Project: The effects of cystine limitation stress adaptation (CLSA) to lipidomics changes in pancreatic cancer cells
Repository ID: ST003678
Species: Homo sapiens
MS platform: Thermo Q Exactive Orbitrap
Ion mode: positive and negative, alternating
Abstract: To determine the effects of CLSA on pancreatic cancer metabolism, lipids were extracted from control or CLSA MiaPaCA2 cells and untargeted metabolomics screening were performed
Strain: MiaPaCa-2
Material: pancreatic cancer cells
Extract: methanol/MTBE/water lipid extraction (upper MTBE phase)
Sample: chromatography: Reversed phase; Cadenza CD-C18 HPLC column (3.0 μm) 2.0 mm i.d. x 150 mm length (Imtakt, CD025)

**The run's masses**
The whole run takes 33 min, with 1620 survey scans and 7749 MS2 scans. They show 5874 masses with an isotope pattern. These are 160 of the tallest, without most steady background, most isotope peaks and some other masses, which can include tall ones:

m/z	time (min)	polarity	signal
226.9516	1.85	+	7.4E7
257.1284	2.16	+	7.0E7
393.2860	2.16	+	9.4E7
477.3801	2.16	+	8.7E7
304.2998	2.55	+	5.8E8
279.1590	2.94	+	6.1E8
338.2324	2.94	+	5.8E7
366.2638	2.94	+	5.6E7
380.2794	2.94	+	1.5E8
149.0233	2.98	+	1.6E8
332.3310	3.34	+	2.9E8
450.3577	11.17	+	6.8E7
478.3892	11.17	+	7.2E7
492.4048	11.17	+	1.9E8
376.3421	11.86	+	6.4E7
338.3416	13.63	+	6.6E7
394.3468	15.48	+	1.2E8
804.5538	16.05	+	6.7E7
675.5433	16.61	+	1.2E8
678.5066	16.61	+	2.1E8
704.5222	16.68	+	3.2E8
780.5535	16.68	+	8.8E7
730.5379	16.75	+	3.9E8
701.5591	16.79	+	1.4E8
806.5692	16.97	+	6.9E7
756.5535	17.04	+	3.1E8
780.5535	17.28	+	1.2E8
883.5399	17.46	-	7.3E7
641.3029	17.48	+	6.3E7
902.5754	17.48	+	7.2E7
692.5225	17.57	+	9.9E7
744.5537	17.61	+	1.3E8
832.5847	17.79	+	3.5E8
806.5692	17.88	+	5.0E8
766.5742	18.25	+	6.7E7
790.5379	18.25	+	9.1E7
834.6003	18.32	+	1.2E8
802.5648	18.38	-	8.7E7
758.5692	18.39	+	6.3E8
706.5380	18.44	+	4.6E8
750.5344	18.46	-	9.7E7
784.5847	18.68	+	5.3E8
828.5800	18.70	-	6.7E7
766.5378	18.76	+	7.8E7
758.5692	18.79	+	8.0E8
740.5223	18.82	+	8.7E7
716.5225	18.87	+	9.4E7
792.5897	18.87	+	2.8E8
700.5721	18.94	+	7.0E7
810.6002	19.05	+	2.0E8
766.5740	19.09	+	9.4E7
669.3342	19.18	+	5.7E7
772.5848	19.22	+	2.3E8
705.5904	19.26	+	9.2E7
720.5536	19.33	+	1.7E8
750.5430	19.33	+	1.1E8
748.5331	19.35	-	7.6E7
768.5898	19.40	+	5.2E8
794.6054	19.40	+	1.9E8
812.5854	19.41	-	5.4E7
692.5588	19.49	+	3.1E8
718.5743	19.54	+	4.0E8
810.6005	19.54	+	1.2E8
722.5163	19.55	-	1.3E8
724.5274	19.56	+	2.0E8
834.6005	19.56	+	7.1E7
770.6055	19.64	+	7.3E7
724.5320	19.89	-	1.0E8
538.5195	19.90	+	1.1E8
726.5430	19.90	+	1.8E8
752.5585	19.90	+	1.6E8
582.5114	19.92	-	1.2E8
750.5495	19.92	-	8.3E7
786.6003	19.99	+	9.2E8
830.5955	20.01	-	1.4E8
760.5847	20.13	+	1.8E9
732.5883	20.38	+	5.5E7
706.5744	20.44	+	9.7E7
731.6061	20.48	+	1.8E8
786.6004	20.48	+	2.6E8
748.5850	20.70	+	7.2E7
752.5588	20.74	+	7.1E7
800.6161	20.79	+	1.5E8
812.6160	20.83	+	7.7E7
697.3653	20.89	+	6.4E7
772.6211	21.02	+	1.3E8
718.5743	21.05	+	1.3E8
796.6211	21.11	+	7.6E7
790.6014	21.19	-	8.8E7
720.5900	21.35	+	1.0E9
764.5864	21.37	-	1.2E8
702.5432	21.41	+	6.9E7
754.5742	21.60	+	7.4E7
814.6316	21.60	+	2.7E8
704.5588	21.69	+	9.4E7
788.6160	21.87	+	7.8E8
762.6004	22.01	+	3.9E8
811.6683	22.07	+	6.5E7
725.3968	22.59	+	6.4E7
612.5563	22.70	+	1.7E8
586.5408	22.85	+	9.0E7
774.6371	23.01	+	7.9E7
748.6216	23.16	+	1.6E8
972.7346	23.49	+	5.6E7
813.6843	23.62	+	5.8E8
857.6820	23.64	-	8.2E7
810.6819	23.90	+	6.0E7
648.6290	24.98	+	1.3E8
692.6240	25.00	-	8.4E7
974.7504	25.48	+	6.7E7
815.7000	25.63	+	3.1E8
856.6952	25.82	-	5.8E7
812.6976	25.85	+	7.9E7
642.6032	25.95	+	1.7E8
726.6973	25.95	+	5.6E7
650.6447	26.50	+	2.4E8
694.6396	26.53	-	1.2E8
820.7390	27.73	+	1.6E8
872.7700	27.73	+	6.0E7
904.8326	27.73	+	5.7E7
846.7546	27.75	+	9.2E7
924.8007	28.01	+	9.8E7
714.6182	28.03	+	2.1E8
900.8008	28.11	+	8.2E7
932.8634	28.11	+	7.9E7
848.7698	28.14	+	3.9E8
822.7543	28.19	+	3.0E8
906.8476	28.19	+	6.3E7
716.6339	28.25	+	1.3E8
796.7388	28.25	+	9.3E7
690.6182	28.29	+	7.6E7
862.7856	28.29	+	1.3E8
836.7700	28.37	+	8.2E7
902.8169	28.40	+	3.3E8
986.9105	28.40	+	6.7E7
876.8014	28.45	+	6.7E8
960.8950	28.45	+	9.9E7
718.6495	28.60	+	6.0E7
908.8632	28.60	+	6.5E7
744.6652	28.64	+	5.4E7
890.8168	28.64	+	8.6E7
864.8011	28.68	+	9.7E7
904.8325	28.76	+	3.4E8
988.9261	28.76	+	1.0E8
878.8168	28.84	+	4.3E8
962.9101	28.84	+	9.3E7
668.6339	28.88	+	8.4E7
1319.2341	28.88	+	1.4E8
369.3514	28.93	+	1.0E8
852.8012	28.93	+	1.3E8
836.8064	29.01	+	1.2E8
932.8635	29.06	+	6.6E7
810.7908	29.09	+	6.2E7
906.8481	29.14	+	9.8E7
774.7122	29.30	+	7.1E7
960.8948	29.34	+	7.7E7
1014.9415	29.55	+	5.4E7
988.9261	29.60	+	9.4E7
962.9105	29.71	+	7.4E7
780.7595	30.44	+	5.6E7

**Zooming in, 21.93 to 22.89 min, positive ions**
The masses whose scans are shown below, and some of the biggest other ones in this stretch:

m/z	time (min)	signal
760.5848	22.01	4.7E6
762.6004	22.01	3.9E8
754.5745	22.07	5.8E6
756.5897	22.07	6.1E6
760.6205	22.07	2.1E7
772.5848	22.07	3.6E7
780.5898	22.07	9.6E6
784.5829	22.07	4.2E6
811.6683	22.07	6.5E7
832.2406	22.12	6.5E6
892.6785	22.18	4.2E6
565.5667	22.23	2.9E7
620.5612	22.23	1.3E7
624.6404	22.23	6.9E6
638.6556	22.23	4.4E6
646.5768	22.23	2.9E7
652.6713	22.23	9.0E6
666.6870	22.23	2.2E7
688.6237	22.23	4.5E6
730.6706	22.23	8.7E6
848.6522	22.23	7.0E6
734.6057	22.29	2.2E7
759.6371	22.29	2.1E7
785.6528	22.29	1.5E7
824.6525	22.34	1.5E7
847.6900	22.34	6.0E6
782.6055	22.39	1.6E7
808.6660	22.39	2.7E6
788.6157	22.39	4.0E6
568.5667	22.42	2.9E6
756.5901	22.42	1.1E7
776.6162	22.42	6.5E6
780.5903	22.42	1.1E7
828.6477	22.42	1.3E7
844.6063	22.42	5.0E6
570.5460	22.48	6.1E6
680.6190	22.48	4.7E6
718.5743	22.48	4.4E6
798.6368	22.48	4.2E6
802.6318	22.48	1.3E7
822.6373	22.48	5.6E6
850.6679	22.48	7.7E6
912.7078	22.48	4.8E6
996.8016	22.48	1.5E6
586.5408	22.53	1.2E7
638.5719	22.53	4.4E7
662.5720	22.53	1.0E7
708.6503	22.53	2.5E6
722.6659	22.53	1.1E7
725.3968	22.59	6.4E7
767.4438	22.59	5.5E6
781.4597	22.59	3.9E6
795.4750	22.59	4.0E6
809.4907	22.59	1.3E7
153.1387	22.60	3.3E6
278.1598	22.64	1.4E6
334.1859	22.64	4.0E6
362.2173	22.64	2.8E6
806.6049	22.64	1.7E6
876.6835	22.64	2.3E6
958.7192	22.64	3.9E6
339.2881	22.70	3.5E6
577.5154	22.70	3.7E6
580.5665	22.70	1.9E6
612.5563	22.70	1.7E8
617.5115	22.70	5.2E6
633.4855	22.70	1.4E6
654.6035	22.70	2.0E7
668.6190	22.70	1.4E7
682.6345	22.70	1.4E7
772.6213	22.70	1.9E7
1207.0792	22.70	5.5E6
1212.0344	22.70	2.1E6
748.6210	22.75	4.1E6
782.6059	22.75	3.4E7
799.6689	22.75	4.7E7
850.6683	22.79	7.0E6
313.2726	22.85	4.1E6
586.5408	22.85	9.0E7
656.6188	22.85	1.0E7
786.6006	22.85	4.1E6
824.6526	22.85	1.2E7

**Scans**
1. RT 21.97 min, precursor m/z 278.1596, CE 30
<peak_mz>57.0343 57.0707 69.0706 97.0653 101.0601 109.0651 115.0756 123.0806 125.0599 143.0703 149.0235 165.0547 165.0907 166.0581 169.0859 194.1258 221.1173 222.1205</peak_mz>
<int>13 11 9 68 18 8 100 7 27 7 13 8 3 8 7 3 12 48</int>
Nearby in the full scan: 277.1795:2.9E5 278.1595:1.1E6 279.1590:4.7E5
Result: C12H24NO6+; most likely C12H20O6 as [M+NH4]+. No structure assigned.
Fragment ions:
- 57.0343 C3H5O+
- 57.0707 C4H9+
- 69.0706 C5H9+
- 97.0653 C6H9O+
- 101.0601 C5H9O2+
- 109.0651 C7H9O+
- 115.0756 C6H11O2+
- 123.0806 C8H11O+
- 125.0599 C7H9O2+
- 143.0703 C7H11O3+
- 149.0235 C8H5O3+
- 165.0547 C9H9O3+
- 169.0859 C9H13O3+

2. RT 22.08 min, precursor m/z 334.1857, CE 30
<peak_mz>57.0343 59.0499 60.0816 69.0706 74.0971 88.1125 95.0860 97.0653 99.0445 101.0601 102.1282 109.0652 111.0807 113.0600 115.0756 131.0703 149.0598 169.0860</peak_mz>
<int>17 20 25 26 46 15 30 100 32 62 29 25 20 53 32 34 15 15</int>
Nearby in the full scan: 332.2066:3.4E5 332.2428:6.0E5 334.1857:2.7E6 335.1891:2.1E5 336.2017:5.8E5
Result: Ion formula C15H28NO7+; adduct and structure open.
Fragment ions:
- 57.0343 C3H5O+
- 59.0499 C3H7O+
- 69.0706 C5H9+
- 95.0860 C7H11+
- 97.0653 C6H9O+
- 99.0445 C5H7O2+
- 101.0601 C5H9O2+
- 109.0652 C7H9O+
- 111.0807 C7H11O+
- 113.0600 C6H9O2+
- 115.0756 C6H11O2+
- 131.0703 C6H11O3+
- 149.0598 C9H9O2+
- 169.0860 C9H13O3+

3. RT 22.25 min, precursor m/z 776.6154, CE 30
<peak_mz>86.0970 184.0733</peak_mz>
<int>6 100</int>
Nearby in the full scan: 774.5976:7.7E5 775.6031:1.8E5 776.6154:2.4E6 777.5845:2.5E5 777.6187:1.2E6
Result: Lipid: PC 35:0 (C43H86NO8P, [M+H]+). Only the total of carbons and double bonds is known.
Fragment ions:
- 86.0970 C5H12N+
- 184.0733 C5H15NO4P+

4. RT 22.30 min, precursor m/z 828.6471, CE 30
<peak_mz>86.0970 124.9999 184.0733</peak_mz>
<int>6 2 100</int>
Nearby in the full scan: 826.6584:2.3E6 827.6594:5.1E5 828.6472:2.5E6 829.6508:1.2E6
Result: Tentative composition C47H91NO8P+.
Fragment ions:
- 86.0970 C5H12N+
- 184.0733 C5H15NO4P+

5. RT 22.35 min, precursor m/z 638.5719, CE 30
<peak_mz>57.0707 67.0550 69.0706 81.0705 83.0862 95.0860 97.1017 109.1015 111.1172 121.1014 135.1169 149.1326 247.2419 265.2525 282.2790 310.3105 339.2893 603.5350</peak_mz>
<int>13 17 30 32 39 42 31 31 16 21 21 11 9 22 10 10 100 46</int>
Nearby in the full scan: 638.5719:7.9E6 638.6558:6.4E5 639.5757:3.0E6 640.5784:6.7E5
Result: Lipid: DG 18:1_18:1 (C39H72O5, [M+NH4]+). Chain lengths come from the fragments; sn-positions and double-bond positions are open.
Fragment ions:
- 57.0707 C4H9+
- 67.0550 C5H7+
- 69.0706 C5H9+
- 81.0705 C6H9+
- 83.0862 C6H11+
- 95.0860 C7H11+
- 97.1017 C7H13+
- 109.1015 C8H13+
- 111.1172 C8H15+
- 121.1014 C9H13+
- 135.1169 C10H15+
- 149.1326 C11H17+
- 247.2419 C18H31+
- 265.2525 C18H33O+
- 282.2790 C18H36NO+
- 310.3105 C20H40NO+
- 339.2893 C21H39O3+
- 603.5350 C39H71O4+ loss of H2O + NH3

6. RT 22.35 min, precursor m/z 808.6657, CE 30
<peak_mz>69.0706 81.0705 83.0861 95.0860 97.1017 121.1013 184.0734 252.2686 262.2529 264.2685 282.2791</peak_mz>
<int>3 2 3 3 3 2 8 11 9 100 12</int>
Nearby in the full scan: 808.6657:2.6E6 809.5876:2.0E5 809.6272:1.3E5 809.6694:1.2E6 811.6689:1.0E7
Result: Level 3: HexCer 18:1;O2/24:2 | C48H89NO8 | [M+H]+. Double-bond positions are not determined.
Fragment ions:
- 252.2686 C17H34N+
- 262.2529 C18H32N+
- 264.2685 C18H34N+
- 282.2791 C18H36NO+

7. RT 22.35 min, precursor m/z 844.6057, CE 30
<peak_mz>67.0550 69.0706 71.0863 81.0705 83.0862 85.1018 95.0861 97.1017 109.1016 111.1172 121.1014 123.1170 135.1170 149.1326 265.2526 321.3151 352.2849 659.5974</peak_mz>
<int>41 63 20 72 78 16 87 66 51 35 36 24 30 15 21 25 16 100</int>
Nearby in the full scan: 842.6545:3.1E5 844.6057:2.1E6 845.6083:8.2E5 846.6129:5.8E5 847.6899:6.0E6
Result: Level 3: PS 40:2 | C46H86NO10P | [M+H]+.
Fragment ions:
- 67.0550 C5H7+
- 69.0706 C5H9+
- 71.0863 C5H11+
- 81.0705 C6H9+
- 83.0862 C6H11+
- 85.1018 C6H13+
- 95.0861 C7H11+
- 97.1017 C7H13+
- 109.1016 C8H13+
- 111.1172 C8H15+
- 121.1014 C9H13+
- 123.1170 C9H15+
- 135.1170 C10H15+
- 149.1326 C11H17+
- 265.2526 C18H33O+
- 321.3151 C22H41O+
- 352.2849 C21H38NO3+
- 659.5974 C43H79O4+

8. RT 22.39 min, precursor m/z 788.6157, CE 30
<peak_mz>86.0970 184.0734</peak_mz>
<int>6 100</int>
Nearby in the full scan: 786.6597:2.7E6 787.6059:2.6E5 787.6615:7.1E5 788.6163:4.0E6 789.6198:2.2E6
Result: phosphatidylcholine; PC 36:1; C44H86NO8P; [M+H]+.
Fragment ions:
- 86.0970 C5H12N+
- 184.0734 C5H15NO4P+

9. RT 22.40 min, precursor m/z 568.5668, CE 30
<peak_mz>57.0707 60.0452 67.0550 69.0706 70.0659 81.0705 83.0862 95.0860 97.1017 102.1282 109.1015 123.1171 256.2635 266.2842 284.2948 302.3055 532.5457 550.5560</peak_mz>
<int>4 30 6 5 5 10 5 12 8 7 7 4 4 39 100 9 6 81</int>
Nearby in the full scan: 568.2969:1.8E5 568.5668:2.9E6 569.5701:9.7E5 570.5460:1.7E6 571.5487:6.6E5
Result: Lipid Cer 36:0;O2 (C36H73NO3, [M+H]+), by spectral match. Sum composition; the individual chains are not resolved.
Fragment ions:
- 95.0860 C7H11+
- 97.1017 C7H13+
- 109.1015 C8H13+
- 123.1171 C9H15+
- 266.2842 C18H36N+
- 284.2948 C18H38NO+
- 302.3055 C18H40NO2+
- 532.5457 C36H70NO+ loss of 2 H2O
- 550.5560 C36H72NO2+ loss of H2O

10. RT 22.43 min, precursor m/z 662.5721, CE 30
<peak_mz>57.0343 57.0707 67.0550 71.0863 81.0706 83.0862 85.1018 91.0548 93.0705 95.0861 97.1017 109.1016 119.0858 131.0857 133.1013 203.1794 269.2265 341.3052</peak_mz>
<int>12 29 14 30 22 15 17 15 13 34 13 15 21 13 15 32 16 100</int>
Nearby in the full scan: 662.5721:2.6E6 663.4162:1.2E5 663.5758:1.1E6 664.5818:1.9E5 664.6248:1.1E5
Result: Ion formula C41H76NO5+; adduct and structure open.
Fragment ions:
- 57.0343 C3H5O+
- 57.0707 C4H9+
- 67.0550 C5H7+
- 71.0863 C5H11+
- 81.0706 C6H9+
- 83.0862 C6H11+
- 85.1018 C6H13+
- 91.0548 C7H7+
- 93.0705 C7H9+
- 95.0861 C7H11+
- 97.1017 C7H13+
- 109.1016 C8H13+
- 119.0858 C9H11+
- 131.0857 C10H11+
- 133.1013 C10H13+
- 203.1794 C15H23+
- 269.2265 C20H29+
- 341.3052 C21H41O3+

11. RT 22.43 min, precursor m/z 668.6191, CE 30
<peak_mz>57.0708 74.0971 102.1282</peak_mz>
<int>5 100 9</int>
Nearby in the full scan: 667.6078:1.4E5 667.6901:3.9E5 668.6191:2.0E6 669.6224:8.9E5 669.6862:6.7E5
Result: Tentative composition C41H82NO5+.
Fragment ions:
- 57.0708 C4H9+
- 74.0971 C4H12N+
- 102.1282 C6H16N+

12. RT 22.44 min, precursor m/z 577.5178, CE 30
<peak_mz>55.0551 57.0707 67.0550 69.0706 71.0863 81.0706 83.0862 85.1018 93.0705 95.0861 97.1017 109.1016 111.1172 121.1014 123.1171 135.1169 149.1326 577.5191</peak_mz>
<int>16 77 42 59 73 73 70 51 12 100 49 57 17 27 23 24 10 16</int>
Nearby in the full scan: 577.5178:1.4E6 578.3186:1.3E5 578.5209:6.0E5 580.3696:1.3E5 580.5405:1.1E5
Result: Tentative composition C37H69O4+.
Fragment ions:
- 55.0551 C4H7+
- 57.0707 C4H9+
- 67.0550 C5H7+
- 69.0706 C5H9+
- 71.0863 C5H11+
- 81.0706 C6H9+
- 83.0862 C6H11+
- 85.1018 C6H13+
- 93.0705 C7H9+
- 95.0861 C7H11+
- 97.1017 C7H13+
- 109.1016 C8H13+
- 111.1172 C8H15+
- 121.1014 C9H13+
- 123.1171 C9H15+
- 135.1169 C10H15+
- 149.1326 C11H17+
- 577.5191 C37H69O4+ precursor

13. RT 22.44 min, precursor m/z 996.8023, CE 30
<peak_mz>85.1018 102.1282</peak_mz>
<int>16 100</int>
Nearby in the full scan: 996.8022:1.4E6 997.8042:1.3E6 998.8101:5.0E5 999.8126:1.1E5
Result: Ion formula C65H106NO6+; adduct and structure open. Likely class: Glycerolipids.
Fragment ions:
- 85.1018 C6H13+

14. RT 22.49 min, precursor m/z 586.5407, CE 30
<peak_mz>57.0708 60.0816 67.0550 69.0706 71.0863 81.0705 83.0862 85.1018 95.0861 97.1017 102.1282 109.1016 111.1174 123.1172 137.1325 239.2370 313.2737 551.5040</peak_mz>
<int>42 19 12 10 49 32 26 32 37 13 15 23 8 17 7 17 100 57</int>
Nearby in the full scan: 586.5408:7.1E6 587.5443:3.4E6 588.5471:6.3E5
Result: Ion formula C35H72NO5+; adduct and structure open.
Fragment ions:
- 57.0708 C4H9+
- 67.0550 C5H7+
- 69.0706 C5H9+
- 71.0863 C5H11+
- 81.0705 C6H9+
- 83.0862 C6H11+
- 85.1018 C6H13+
- 95.0861 C7H11+
- 97.1017 C7H13+
- 109.1016 C8H13+
- 111.1174 C8H15+
- 123.1172 C9H15+
- 137.1325 C10H17+
- 239.2370 C16H31O+
- 313.2737 C19H37O3+
- 551.5040 C35H67O4+ loss of H2O + NH3

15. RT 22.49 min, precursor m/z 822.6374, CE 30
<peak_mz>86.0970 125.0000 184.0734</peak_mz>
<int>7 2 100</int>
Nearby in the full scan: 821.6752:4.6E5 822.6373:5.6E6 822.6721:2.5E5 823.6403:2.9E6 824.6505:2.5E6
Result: C48H89NO7P+; most likely C48H88NO7P as [M+H]+. No structure assigned. Likely class: Glycerophospholipids.
Fragment ions:
- 86.0970 C5H12N+
- 184.0734 C5H15NO4P+

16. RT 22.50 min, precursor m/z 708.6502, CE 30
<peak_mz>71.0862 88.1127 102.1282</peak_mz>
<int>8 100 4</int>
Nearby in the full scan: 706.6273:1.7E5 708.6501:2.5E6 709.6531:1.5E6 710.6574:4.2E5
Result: Tentative composition C44H86NO5+.
Fragment ions:
- 71.0862 C5H11+
- 88.1127 C5H14N+

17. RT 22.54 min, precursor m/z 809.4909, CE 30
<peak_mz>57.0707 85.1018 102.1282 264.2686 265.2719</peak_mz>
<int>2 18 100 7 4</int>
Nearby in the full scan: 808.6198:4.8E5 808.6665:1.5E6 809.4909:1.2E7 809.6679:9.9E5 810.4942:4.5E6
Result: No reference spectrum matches. Formula: undetermined. Fragments with one fitting formula: 102.1282 C6H16N+, 85.1018 C6H13+.

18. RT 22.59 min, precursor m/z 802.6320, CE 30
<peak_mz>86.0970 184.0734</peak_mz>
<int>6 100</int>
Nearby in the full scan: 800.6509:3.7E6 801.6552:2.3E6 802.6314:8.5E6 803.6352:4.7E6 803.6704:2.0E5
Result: Fragments are those of a phosphatidylcholine. Mass fits PC 37:1, C45H88NO8P, as [M+H]+. Sum composition; the individual chains are not resolved.
Fragment ions:
- 86.0970 C5H12N+
- 184.0734 C5H15NO4P+

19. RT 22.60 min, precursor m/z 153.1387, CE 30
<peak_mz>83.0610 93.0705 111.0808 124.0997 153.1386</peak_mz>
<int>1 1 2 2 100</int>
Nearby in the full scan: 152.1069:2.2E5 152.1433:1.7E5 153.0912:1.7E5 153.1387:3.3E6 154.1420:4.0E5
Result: Tentative composition C9H17N2+.
Fragment ions:
- 83.0610 C4H7N2+ loss of C5H10
- 93.0705 C7H9+ loss of C2H8N2
- 153.1386 C9H17N2+ precursor

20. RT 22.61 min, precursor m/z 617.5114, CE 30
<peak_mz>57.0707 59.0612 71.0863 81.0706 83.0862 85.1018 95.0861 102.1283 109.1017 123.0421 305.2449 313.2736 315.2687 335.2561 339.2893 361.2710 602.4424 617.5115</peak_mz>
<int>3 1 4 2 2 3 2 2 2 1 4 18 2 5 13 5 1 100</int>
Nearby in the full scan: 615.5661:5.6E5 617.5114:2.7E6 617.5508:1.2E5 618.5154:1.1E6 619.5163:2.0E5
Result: Tentative composition C37H70NaO5+.
Fragment ions:
- 57.0707 C4H9+
- 71.0863 C5H11+
- 81.0706 C6H9+
- 83.0862 C6H11+
- 85.1018 C6H13+
- 95.0861 C7H11+
- 109.1017 C8H13+
- 123.0421 C5H8NaO2+
- 305.2449 C18H34NaO2+
- 313.2736 C19H37O3+
- 315.2687 C22H35O+
- 335.2561 C19H36NaO3+
- 339.2893 C21H39O3+
- 361.2710 C21H38NaO3+
- 617.5115 C37H70NaO5+ precursor

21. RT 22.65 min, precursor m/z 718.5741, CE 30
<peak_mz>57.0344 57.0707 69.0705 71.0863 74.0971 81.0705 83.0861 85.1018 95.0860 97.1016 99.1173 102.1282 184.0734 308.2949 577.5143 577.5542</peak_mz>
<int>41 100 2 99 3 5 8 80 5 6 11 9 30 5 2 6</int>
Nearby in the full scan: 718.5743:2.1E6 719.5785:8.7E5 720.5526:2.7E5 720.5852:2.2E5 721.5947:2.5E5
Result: Tentative composition C40H81NO7P+. Likely class: Glycerophospholipids.
Fragment ions:
- 57.0344 C3H5O+
- 57.0707 C4H9+
- 71.0863 C5H11+
- 81.0705 C6H9+
- 83.0861 C6H11+
- 85.1018 C6H13+
- 95.0860 C7H11+
- 97.1016 C7H13+
- 99.1173 C7H15+
- 102.1282 C6H16N+
- 184.0734 C5H15NO4P+
- 308.2949 C20H38NO+
- 577.5542 C38H73O3+

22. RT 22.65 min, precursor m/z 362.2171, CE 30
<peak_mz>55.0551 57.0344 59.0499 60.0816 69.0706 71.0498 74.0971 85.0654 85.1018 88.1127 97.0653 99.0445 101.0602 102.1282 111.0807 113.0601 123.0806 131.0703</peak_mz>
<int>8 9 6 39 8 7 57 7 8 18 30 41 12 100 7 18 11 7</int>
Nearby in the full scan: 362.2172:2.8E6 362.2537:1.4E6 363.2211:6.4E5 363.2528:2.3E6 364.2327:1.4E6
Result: Tentative composition C17H32NO7+.
Fragment ions:
- 55.0551 C4H7+
- 57.0344 C3H5O+
- 59.0499 C3H7O+
- 69.0706 C5H9+
- 71.0498 C4H7O+
- 85.0654 C5H9O+
- 85.1018 C6H13+
- 97.0653 C6H9O+
- 99.0445 C5H7O2+
- 101.0602 C5H9O2+
- 111.0807 C7H11O+
- 113.0601 C6H9O2+
- 123.0806 C8H11O+
- 131.0703 C6H11O3+

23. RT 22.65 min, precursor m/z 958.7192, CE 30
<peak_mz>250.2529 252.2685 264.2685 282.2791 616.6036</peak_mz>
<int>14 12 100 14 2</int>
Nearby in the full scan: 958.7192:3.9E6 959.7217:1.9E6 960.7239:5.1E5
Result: A weak lead: Hex2Cer 41:2;O2, C53H99NO13, [M+H]+.
Fragment ions:
- 250.2529 C17H32N+
- 252.2685 C17H34N+
- 264.2685 C18H34N+
- 282.2791 C18H36NO+

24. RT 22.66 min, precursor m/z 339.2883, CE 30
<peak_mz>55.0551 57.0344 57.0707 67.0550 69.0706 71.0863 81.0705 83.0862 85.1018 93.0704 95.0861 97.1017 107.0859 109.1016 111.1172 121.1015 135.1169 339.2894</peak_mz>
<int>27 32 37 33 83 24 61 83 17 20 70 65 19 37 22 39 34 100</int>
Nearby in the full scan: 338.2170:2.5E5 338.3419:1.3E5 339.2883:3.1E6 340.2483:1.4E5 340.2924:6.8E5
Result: Appears at about the same time as scan 20, which has this ion among its fragments, so it may be a piece broken off in the ion source. From this scan alone: Ion formula C21H39O3+; adduct and structure open.
Fragment ions:
- 55.0551 C4H7+
- 57.0344 C3H5O+
- 57.0707 C4H9+
- 67.0550 C5H7+
- 69.0706 C5H9+
- 71.0863 C5H11+
- 81.0705 C6H9+
- 83.0862 C6H11+
- 85.1018 C6H13+
- 93.0704 C7H9+
- 95.0861 C7H11+
- 97.1017 C7H13+
- 107.0859 C8H11+
- 109.1016 C8H13+
- 111.1172 C8H15+
- 121.1015 C9H13+
- 135.1169 C10H15+
- 339.2894 C21H39O3+ precursor

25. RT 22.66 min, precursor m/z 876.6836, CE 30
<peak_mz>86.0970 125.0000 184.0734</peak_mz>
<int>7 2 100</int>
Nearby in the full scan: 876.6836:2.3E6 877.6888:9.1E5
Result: Likely the lipid PC O-44:6 (C52H94NO7P, [M+H]+).
Fragment ions:
- 86.0970 C5H12N+
- 184.0734 C5H15NO4P+

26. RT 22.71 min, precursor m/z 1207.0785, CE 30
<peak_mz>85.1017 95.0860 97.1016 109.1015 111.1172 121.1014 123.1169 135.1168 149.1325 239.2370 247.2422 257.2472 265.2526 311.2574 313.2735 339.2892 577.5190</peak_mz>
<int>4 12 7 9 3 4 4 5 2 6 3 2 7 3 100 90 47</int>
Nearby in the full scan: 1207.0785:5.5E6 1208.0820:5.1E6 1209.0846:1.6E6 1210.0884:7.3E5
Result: Appears at about the same time as scan 20, and together they fit one molecule, C37H70O5, as [M+Na]+ there and [2M+NH4]+ here. The ion is then C74H144NO10+.
Fragment ions:
- 95.0860 C7H11+
- 97.1016 C7H13+
- 109.1015 C8H13+
- 121.1014 C9H13+
- 123.1169 C9H15+
- 135.1168 C10H15+
- 239.2370 C16H31O+
- 265.2526 C18H33O+
- 313.2735 C19H37O3+
- 339.2892 C21H39O3+

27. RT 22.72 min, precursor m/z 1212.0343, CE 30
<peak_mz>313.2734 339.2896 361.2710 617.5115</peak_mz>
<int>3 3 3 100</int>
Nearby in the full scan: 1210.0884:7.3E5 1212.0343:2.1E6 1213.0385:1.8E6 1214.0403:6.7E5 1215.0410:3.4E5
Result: Comes out with scan 20, and the two masses fit one molecule, C37H70O5, as [M+Na]+ there and [2M+Na]+ here. That would make the ion C74H140NaO10+.

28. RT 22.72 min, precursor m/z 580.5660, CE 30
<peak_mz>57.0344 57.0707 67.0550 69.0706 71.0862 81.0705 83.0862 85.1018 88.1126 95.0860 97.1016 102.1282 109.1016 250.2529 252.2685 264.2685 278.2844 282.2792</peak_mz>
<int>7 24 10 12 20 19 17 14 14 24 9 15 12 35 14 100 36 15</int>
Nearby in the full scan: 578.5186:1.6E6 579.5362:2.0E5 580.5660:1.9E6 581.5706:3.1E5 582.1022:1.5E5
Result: ceramide; Cer 37:1;O2; C37H73NO3; [M+H]+. Only the total of carbons and double bonds is known.
Fragment ions:
- 57.0344 C3H5O+
- 57.0707 C4H9+
- 67.0550 C5H7+
- 69.0706 C5H9+
- 71.0862 C5H11+
- 81.0705 C6H9+
- 83.0862 C6H11+
- 85.1018 C6H13+
- 88.1126 C5H14N+
- 95.0860 C7H11+
- 97.1016 C7H13+
- 102.1282 C6H16N+
- 109.1016 C8H13+
- 250.2529 C17H32N+
- 252.2685 C17H34N+
- 264.2685 C18H34N+
- 278.2844 C19H36N+
- 282.2792 C18H36NO+

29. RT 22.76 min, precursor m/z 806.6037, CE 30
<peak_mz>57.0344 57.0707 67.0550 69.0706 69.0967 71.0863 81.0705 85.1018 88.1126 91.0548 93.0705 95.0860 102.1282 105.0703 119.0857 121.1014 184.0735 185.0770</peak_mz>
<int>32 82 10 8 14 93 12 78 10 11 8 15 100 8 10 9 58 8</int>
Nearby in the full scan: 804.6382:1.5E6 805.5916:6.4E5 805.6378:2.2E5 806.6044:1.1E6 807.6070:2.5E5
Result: Tentative composition C47H85NO7P+.
Fragment ions:
- 57.0344 C3H5O+
- 57.0707 C4H9+
- 67.0550 C5H7+
- 69.0706 C5H9+
- 71.0863 C5H11+
- 81.0705 C6H9+
- 85.1018 C6H13+
- 88.1126 C5H14N+
- 91.0548 C7H7+
- 93.0705 C7H9+
- 95.0860 C7H11+
- 102.1282 C6H16N+
- 105.0703 C8H9+
- 119.0857 C9H11+
- 121.1014 C9H13+
- 184.0735 C5H15NO4P+

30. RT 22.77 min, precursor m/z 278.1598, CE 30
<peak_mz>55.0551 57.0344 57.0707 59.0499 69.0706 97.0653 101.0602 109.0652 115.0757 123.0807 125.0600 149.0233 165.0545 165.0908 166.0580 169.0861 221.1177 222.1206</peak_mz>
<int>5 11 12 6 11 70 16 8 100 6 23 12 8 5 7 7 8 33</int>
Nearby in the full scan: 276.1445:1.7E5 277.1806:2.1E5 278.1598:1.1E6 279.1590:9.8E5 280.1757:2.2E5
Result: C12H24NO6+; most likely C12H20O6 as [M+NH4]+. No structure assigned.
Fragment ions:
- 55.0551 C4H7+
- 57.0344 C3H5O+
- 57.0707 C4H9+
- 59.0499 C3H7O+
- 69.0706 C5H9+
- 97.0653 C6H9O+
- 101.0602 C5H9O2+
- 109.0652 C7H9O+
- 115.0757 C6H11O2+
- 123.0807 C8H11O+
- 125.0600 C7H9O2+
- 149.0233 C8H5O3+
- 165.0545 C9H9O3+
- 165.0908 C10H13O2+
- 169.0861 C9H13O3+

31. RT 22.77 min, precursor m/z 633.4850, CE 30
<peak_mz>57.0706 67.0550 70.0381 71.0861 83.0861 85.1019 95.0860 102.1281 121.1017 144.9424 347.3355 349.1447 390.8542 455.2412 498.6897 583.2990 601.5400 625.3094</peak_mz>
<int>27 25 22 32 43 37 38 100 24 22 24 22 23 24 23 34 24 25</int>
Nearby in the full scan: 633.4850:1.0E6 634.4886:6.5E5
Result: Comes out with scan 20, and together they fit one molecule, C37H70O5, as [M+Na]+ there and [M+K]+ here. That would make the ion C37H70KO5+.

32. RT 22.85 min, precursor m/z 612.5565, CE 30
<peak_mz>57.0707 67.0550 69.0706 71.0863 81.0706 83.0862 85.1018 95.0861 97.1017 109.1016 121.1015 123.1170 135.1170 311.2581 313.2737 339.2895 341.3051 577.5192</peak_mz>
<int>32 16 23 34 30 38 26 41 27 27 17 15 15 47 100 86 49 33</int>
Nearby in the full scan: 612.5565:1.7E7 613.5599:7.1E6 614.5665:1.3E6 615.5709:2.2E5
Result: This mass peaks at the same time as that of scan 20, and the two masses fit one molecule, C37H70O5, as [M+Na]+ there and [M+NH4]+ here. Lipid: DG 34:1 (C37H70O5, [M+NH4]+). Only the total of carbons and double bonds is known.
Fragment ions:
- 57.0707 C4H9+
- 67.0550 C5H7+
- 69.0706 C5H9+
- 71.0863 C5H11+
- 81.0706 C6H9+
- 83.0862 C6H11+
- 85.1018 C6H13+
- 95.0861 C7H11+
- 97.1017 C7H13+
- 109.1016 C8H13+
- 121.1015 C9H13+
- 123.1170 C9H15+
- 135.1170 C10H15+
- 311.2581 C19H35O3+
- 313.2737 C19H37O3+
- 339.2895 C21H39O3+
- 341.3051 C21H41O3+
- 577.5192 C37H69O4+ loss of H2O + NH3

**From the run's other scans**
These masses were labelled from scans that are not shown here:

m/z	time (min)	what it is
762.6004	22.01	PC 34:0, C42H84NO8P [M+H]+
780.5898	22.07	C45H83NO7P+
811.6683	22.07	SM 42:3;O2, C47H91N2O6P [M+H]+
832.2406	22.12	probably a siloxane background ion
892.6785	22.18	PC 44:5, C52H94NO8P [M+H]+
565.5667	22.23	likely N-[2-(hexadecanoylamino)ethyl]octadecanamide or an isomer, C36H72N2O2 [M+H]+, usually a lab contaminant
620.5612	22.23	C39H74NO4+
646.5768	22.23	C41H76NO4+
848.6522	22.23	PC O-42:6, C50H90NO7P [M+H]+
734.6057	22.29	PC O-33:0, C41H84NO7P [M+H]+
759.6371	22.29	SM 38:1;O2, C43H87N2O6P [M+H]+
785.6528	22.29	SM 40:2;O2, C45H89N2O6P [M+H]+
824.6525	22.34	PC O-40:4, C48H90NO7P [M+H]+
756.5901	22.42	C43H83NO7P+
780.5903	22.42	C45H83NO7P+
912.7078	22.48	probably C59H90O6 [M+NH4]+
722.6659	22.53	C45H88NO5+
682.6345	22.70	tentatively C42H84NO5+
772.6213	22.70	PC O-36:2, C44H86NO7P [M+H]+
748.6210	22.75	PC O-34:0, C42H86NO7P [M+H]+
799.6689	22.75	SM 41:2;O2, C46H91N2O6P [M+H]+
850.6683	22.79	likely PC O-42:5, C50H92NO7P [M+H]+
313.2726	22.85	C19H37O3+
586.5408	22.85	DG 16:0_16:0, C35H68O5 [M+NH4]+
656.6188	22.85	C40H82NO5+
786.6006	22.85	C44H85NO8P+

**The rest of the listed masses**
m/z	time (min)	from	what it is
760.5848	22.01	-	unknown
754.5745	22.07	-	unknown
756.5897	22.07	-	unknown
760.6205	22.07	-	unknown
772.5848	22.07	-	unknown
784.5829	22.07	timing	probably [M+Na]+ of the molecule that gives 762.6004 (PC 34:0)
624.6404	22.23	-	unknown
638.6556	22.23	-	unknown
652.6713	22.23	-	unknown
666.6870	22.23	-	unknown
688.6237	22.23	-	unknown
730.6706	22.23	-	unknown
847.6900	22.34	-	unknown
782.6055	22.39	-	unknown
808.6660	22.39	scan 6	HexCer 18:1;O2/24:2, C48H89NO8 [M+H]+
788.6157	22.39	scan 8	PC 36:1, C44H86NO8P [M+H]+
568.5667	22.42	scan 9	putatively Cer 36:0;O2, C36H73NO3 [M+H]+
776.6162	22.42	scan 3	PC 35:0, C43H86NO8P [M+H]+
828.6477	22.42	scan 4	tentatively C47H91NO8P+
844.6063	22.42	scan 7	PS 40:2, C46H86NO10P [M+H]+
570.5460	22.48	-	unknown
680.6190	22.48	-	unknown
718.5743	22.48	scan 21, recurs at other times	tentatively C40H81NO7P+ (perhaps background, or a peak's tail)
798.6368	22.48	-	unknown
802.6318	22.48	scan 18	PC 37:1, C45H88NO8P [M+H]+
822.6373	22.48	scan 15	probably C48H88NO7P [M+H]+
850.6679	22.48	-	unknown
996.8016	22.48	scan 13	C65H106NO6+
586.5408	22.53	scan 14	C35H72NO5+
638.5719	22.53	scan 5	DG 18:1_18:1, C39H72O5 [M+NH4]+
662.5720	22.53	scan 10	C41H76NO5+
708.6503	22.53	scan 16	tentatively C44H86NO5+
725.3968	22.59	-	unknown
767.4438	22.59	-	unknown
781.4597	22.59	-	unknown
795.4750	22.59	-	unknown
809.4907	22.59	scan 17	unknown
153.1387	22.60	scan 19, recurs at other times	tentatively C9H17N2+ (perhaps background, or a peak's tail)
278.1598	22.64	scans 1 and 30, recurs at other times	probably C12H20O6 [M+NH4]+ (perhaps background, or a peak's tail)
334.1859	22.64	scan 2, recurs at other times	C15H28NO7+ (perhaps background, or a peak's tail)
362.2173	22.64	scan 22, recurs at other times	tentatively C17H32NO7+ (perhaps background, or a peak's tail)
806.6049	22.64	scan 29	tentatively C47H85NO7P+
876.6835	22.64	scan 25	likely PC O-44:6, C52H94NO7P [M+H]+
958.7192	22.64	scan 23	tentatively Hex2Cer 41:2;O2, C53H99NO13 [M+H]+
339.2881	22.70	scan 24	C21H39O3+
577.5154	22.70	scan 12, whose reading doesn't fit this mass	unknown
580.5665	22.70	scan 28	Cer 37:1;O2, C37H73NO3 [M+H]+
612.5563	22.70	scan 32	DG 34:1, C37H70O5 [M+NH4]+
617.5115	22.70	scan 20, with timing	probably [M+Na]+ of the molecule that gives 612.5563 (DG 34:1)
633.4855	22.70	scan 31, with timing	probably [M+K]+ of the molecule that gives 612.5563 (DG 34:1)
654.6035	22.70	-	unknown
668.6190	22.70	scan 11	tentatively C41H82NO5+
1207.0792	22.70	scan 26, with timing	probably [2M+NH4]+ of the molecule that gives 612.5563 (DG 34:1)
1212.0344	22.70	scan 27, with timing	probably [2M+Na]+ of the molecule that gives 612.5563 (DG 34:1)
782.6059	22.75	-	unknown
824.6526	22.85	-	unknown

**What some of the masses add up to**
- At 22.01 min, 2 masses probably come from one molecule, PC 34:0 (C42H84NO8P): 762.6004 [M+H]+ and 784.5829 [M+Na]+.
- At 22.70 min, 5 masses probably come from one molecule, DG 34:1 (C37H70O5): 612.5563 [M+NH4]+, 617.5115 [M+Na]+, 633.4855 [M+K]+, 1212.0344 [2M+Na]+ and 1207.0792 [2M+NH4]+.